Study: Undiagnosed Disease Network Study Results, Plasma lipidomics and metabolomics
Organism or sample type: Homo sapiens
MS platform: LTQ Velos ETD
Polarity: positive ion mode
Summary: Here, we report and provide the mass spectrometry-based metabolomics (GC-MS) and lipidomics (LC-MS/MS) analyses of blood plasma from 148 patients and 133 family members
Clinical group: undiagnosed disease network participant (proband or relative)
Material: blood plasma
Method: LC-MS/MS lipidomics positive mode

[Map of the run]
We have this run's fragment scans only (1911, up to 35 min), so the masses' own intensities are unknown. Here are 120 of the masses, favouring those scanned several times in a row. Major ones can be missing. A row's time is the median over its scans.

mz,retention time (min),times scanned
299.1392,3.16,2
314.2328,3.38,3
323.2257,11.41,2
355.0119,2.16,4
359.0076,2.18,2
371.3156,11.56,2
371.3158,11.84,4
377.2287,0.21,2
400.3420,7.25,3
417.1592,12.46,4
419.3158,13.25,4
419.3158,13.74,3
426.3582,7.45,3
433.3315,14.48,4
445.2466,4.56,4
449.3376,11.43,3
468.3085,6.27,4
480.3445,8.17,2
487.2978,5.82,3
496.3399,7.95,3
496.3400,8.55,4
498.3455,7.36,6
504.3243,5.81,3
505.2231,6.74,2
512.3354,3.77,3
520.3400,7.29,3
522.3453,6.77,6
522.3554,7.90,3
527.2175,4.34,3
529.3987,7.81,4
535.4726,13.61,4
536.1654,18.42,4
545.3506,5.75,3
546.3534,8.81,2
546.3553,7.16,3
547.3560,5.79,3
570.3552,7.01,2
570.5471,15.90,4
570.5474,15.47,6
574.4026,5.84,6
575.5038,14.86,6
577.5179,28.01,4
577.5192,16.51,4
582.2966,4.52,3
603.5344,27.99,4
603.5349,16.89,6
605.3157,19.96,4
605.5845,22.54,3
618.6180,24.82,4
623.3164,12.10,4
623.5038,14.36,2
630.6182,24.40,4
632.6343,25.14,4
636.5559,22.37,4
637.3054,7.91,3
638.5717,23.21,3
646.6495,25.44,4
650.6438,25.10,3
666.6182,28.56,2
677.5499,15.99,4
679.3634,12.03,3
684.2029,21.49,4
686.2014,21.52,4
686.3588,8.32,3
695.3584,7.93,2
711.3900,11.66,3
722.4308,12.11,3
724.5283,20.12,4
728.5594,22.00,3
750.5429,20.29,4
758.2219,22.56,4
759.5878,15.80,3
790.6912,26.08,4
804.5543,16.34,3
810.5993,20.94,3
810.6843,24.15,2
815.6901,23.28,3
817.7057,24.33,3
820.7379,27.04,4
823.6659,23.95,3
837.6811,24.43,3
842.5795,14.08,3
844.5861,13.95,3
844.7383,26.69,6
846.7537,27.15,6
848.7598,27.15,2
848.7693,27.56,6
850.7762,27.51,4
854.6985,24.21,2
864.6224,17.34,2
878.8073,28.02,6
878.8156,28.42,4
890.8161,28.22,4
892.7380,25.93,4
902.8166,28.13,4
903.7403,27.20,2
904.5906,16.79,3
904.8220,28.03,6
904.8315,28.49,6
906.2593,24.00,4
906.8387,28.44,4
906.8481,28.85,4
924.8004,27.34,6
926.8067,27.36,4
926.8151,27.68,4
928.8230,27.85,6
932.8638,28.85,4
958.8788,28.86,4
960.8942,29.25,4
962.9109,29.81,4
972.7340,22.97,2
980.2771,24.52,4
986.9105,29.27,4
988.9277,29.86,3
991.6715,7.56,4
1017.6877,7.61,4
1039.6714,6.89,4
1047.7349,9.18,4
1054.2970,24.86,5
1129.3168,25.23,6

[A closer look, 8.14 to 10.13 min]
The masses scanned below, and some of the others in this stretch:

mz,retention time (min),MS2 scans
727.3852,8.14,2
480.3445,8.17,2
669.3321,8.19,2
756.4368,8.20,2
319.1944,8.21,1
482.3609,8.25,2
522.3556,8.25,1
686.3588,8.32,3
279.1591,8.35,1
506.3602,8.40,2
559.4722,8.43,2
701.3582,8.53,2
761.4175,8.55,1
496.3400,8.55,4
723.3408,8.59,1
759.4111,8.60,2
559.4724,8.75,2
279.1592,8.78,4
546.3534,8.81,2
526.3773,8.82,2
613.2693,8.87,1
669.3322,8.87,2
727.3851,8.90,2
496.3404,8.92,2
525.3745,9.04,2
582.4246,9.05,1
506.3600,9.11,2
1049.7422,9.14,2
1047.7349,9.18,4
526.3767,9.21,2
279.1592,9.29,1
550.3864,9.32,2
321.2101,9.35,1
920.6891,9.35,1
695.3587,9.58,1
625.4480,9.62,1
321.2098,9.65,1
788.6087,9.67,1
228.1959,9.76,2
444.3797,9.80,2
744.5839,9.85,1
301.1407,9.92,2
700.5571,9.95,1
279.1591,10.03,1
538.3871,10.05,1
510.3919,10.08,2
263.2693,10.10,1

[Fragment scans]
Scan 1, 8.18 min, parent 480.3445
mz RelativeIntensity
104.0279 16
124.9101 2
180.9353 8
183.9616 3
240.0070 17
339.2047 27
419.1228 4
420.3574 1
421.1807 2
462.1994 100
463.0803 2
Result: Best ion formula, uncertain: C24H51NO6P+. Some main peaks are unassigned, so the spectrum may be mixed.

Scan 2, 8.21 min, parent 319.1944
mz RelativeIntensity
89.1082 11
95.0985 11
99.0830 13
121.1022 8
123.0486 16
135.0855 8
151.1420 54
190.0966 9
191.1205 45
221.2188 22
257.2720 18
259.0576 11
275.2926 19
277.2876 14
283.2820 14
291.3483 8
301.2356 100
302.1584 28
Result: Best ion formula, uncertain: C15H28NO6+. What was isolated is the M+1 isotope of that ion.

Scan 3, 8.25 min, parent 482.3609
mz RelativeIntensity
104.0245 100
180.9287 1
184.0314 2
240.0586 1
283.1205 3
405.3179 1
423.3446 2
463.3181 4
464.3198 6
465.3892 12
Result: Best ion formula, uncertain: C24H53NO6P+. This scan alone may not settle the call.

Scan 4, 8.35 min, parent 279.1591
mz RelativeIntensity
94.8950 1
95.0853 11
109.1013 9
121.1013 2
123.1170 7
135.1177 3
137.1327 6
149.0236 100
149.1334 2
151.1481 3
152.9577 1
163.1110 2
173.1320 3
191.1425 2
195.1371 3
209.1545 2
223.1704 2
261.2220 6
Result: Assigned product ions: 149.0236 C8H5O3+, 123.1170 C9H15+, 109.1013 C8H13+, 95.0853 C7H11+. [M+H]+ of C16H22O4; a weak lead is Dibutyl phthalate, CCCCOC(=O)c1ccccc1C(=O)OCCCC or something close to it. Confidence 0.50. Likely class: Benzene and substituted derivatives.

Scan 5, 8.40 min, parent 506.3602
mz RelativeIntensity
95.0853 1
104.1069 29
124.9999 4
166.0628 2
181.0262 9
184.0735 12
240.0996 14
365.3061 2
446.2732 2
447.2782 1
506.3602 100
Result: Assigned ions: 240.0996 C8H19NO5P+, 184.0735 C5H15NO4P+, 181.0262 C5H10O5P+, 104.1069 C5H14NO+. [M+H]+ of LPC O-18:2, C26H52NO6P. Confidence 0.93.

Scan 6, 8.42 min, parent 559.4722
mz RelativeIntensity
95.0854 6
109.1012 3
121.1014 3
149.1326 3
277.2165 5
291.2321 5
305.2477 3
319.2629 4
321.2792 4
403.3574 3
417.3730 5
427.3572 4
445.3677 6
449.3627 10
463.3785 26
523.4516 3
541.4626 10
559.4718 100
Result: Peaks explained: 463.3785 C29H51O4+, 449.3627 C28H49O4+. Ion formula C36H63O4+; adduct and structure open. Confidence 0.90.

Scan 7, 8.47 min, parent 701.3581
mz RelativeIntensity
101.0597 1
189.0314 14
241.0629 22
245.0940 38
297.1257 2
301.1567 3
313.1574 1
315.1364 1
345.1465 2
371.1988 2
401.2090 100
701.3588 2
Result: Best ion formula, uncertain: C35H59O10P2+. Confidence 0.75.

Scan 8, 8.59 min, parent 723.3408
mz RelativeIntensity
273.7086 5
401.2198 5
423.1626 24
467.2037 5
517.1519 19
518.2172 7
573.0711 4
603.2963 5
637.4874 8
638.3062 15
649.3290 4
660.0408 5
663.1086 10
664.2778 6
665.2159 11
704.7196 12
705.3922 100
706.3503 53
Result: Best ion formula, uncertain: C35H58NaO10P2+. This ion alone may not settle the call.

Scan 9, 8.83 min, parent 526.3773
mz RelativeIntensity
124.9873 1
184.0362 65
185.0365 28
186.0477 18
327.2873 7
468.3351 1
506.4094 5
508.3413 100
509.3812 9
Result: Best ion formula, uncertain: C26H55NO7P+. What was isolated is the M+2 isotope of that ion. Confidence 0.60.

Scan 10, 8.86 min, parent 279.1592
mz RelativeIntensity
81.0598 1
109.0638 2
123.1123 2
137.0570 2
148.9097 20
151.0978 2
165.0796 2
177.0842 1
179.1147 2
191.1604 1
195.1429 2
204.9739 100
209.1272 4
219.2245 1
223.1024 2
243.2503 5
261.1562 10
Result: Ion formula C16H23O4+; adduct and structure open. This scan alone may not settle the call. Some main peaks are unassigned, so the spectrum may be mixed.

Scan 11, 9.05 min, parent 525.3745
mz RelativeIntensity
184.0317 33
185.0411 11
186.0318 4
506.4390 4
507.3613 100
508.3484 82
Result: Best ion formula, uncertain: C26H55NO7P+. What was isolated is the M+1 isotope of that ion.

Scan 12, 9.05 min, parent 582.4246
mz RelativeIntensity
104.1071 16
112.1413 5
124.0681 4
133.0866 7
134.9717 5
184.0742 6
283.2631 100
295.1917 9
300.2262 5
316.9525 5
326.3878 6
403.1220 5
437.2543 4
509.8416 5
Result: Small ions: 133.0866 C6H13O3+, 104.1071 C5H14NO+. Commonly read as 104.1071 (choline), though other structures fit.

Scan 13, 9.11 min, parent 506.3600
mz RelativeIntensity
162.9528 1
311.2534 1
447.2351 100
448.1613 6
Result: Best ion formula, uncertain: C26H53NO6P+.

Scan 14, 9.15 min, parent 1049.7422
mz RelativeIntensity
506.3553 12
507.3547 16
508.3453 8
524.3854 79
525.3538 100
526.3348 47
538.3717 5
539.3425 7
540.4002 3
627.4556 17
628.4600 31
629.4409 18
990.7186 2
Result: Best ion formula, uncertain: C52H109N2O14P2+. What was isolated is the M+2 isotope of that ion.

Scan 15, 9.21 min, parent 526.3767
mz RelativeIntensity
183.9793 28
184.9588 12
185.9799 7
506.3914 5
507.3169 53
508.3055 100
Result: Best ion formula, uncertain: C26H55NO7P+. What was isolated is the M+2 isotope of that ion.

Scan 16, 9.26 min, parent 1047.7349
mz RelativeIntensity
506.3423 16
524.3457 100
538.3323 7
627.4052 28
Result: Ion formula C52H109N2O14P2+; adduct and structure open. This scan alone may not settle the call. Some main peaks are unassigned, so the spectrum may be mixed.

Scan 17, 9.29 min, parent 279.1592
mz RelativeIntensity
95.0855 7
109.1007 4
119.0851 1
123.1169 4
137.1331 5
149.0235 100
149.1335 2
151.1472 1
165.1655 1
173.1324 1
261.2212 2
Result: Assigned ions: 149.0235 C8H5O3+, 137.1331 C10H17+, 123.1169 C9H15+, 95.0855 C7H11+. [M+H]+ of C16H22O4; a weak lead is Dibutyl phthalate, CCCCOC(=O)c1ccccc1C(=O)OCCCC or something close to it. Confidence 0.52. Likely class: Benzene and substituted derivatives.

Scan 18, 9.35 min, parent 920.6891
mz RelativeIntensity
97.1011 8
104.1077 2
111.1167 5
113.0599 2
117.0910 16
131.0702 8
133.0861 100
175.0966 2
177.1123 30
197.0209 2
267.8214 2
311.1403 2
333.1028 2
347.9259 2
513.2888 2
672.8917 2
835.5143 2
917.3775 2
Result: Assigned ions: 177.1123 C8H17O4+, 133.0861 C6H13O3+. C46H98NO16+; most likely C46H94O16 as [M+NH4]+. No structure assigned. Confidence 0.80.
Possible structures for C46H94O16 [M+NH4]+ (probability): CCCCCCCCCCCCCCCCOCCOCCOCCOCCOCCOCCOCCOCCOCCOCCOCCOCCOCCOCCOCCO (0.45); other (0.55)

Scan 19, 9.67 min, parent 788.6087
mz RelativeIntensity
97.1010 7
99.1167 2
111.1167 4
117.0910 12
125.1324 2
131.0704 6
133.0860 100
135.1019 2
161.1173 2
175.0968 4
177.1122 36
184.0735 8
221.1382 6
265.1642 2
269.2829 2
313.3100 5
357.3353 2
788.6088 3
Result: Fragment formulas: 177.1122 C8H17O4+, 133.0860 C6H13O3+, 117.0910 C6H13O2+, 97.1010 C7H13+. [M+NH4]+ of C40H82O13; a weak lead is CCCCCCCCCCCCCCCCOCCOCCOCCOCCOCCOCCOCCOCCOCCOCCOCCOCCO or something close to it. Confidence 0.58. Likely class: Organooxygen compounds.

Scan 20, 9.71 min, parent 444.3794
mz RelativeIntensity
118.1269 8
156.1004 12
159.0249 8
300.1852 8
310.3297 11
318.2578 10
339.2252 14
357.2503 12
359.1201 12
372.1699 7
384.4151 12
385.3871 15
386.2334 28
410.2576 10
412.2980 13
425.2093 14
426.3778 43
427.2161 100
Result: Reads as siloxane background ion. This scan alone may not settle the call. Confidence 0.93.

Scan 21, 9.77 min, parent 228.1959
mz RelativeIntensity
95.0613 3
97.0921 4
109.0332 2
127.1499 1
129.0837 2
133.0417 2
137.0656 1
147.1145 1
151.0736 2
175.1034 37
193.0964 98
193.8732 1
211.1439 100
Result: Best ion formula, uncertain: C13H26NO2+. Some main peaks are unassigned, so the spectrum may be mixed.

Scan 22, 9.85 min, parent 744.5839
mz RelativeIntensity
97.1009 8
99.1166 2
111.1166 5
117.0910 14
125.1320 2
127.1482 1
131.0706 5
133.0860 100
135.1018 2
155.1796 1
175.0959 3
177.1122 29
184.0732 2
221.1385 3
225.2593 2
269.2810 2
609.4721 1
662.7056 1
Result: Peaks explained: 177.1122 C8H17O4+, 133.0860 C6H13O3+. [M+NH4]+ of C38H78O12; a weak lead is CCCCCCCCCCCCCCCCOCCOCCOCCOCCOCCOCCOCCOCCOCCOCCOCCO or something close to it. Confidence 0.62. Likely class: Organooxygen compounds.

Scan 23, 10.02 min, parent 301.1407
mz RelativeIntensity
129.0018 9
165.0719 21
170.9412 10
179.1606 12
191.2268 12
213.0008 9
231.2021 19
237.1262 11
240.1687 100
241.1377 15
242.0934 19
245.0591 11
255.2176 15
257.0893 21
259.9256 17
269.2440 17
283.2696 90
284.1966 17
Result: Best ion formula, uncertain: C16H22NaO4+. This scan alone may not settle the call. Some main peaks are unassigned, so the spectrum may be mixed.

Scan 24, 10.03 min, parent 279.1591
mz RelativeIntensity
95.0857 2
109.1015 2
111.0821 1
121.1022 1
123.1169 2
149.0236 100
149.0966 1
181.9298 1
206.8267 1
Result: [M+H]+ of C16H22O4; a weak lead is Dibutyl phthalate, CCCCOC(=O)c1ccccc1C(=O)OCCCC or something close to it. Confidence 0.52. Likely class: Benzene and substituted derivatives.

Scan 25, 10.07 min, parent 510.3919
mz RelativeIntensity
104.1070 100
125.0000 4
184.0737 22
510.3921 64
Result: Assigned product ions: 184.0737 C5H15NO4P+, 104.1070 C5H14NO+. Likely the lipid LPC O-18:0 (C26H56NO6P, [M+H]+). Confidence 0.76.

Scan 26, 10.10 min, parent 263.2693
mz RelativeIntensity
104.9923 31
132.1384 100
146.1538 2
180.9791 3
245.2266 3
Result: Best ion formula, uncertain: C14H35N2O2+. This scan alone may not settle the call. Confidence 0.73.

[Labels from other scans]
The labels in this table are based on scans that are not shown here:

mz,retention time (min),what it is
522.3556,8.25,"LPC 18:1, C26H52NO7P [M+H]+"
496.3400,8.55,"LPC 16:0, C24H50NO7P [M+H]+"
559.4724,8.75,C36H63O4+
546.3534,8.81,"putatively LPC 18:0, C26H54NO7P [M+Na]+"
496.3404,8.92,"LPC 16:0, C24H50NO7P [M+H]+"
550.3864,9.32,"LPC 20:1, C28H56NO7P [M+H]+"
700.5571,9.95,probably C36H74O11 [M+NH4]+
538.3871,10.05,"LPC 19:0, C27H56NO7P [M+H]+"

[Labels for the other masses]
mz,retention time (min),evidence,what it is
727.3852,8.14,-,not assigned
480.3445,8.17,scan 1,tentatively C24H51NO6P+ (the spectrum may be mixed)
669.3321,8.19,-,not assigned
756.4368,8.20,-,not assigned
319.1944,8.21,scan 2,perhaps an isotope peak of C15H28NO6+
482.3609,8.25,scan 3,tentatively C24H53NO6P+
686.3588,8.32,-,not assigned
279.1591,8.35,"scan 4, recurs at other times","tentatively Dibutyl phthalate or an isomer, C16H22O4 [M+H]+, usually a lab contaminant (perhaps background, or a peak's tail)"
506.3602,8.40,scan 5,"LPC O-18:2, C26H52NO6P [M+H]+"
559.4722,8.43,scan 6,C36H63O4+
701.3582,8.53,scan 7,tentatively C35H59O10P2+
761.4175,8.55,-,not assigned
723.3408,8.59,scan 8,tentatively C35H58NaO10P2+
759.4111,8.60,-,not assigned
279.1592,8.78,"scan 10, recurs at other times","probably C16H23O4+ (the spectrum may be mixed) (perhaps background, or a peak's tail)"
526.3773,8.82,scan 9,perhaps an isotope peak of C26H55NO7P+
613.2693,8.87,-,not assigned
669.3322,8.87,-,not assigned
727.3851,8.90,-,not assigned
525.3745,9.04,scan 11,perhaps an isotope peak of C26H55NO7P+
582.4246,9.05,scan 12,not assigned
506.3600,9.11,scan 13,tentatively C26H53NO6P+
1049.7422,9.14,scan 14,perhaps an isotope peak of C52H109N2O14P2+
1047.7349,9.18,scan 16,probably C52H109N2O14P2+ (the spectrum may be mixed)
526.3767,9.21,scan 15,perhaps an isotope peak of C26H55NO7P+
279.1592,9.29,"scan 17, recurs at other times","tentatively Dibutyl phthalate or an isomer, C16H22O4 [M+H]+, usually a lab contaminant (perhaps background, or a peak's tail)"
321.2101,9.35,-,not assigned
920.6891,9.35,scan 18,probably C46H94O16 [M+NH4]+
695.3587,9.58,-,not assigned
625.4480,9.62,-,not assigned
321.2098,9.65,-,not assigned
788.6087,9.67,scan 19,"tentatively CCCCCCCCCCCCCCCCOCCOCCOCCOCCOCCOCCOCCOCCOCCOCCOCCOCCO or an isomer, C40H82O13 [M+NH4]+, usually a lab contaminant"
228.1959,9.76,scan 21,tentatively C13H26NO2+ (the spectrum may be mixed)
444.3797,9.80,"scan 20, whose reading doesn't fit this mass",not assigned
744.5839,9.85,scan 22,"tentatively CCCCCCCCCCCCCCCCOCCOCCOCCOCCOCCOCCOCCOCCOCCOCCOCCO or an isomer, C38H78O12 [M+NH4]+, usually a lab contaminant"
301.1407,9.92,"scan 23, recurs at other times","tentatively C16H22NaO4+ (the spectrum may be mixed) (perhaps background, or a peak's tail)"
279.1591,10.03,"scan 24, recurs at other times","tentatively Dibutyl phthalate or an isomer, C16H22O4 [M+H]+, usually a lab contaminant (perhaps background, or a peak's tail)"
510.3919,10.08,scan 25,"likely LPC O-18:0, C26H56NO6P [M+H]+"
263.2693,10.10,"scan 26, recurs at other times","tentatively C14H35N2O2+ (perhaps background, or a peak's tail)"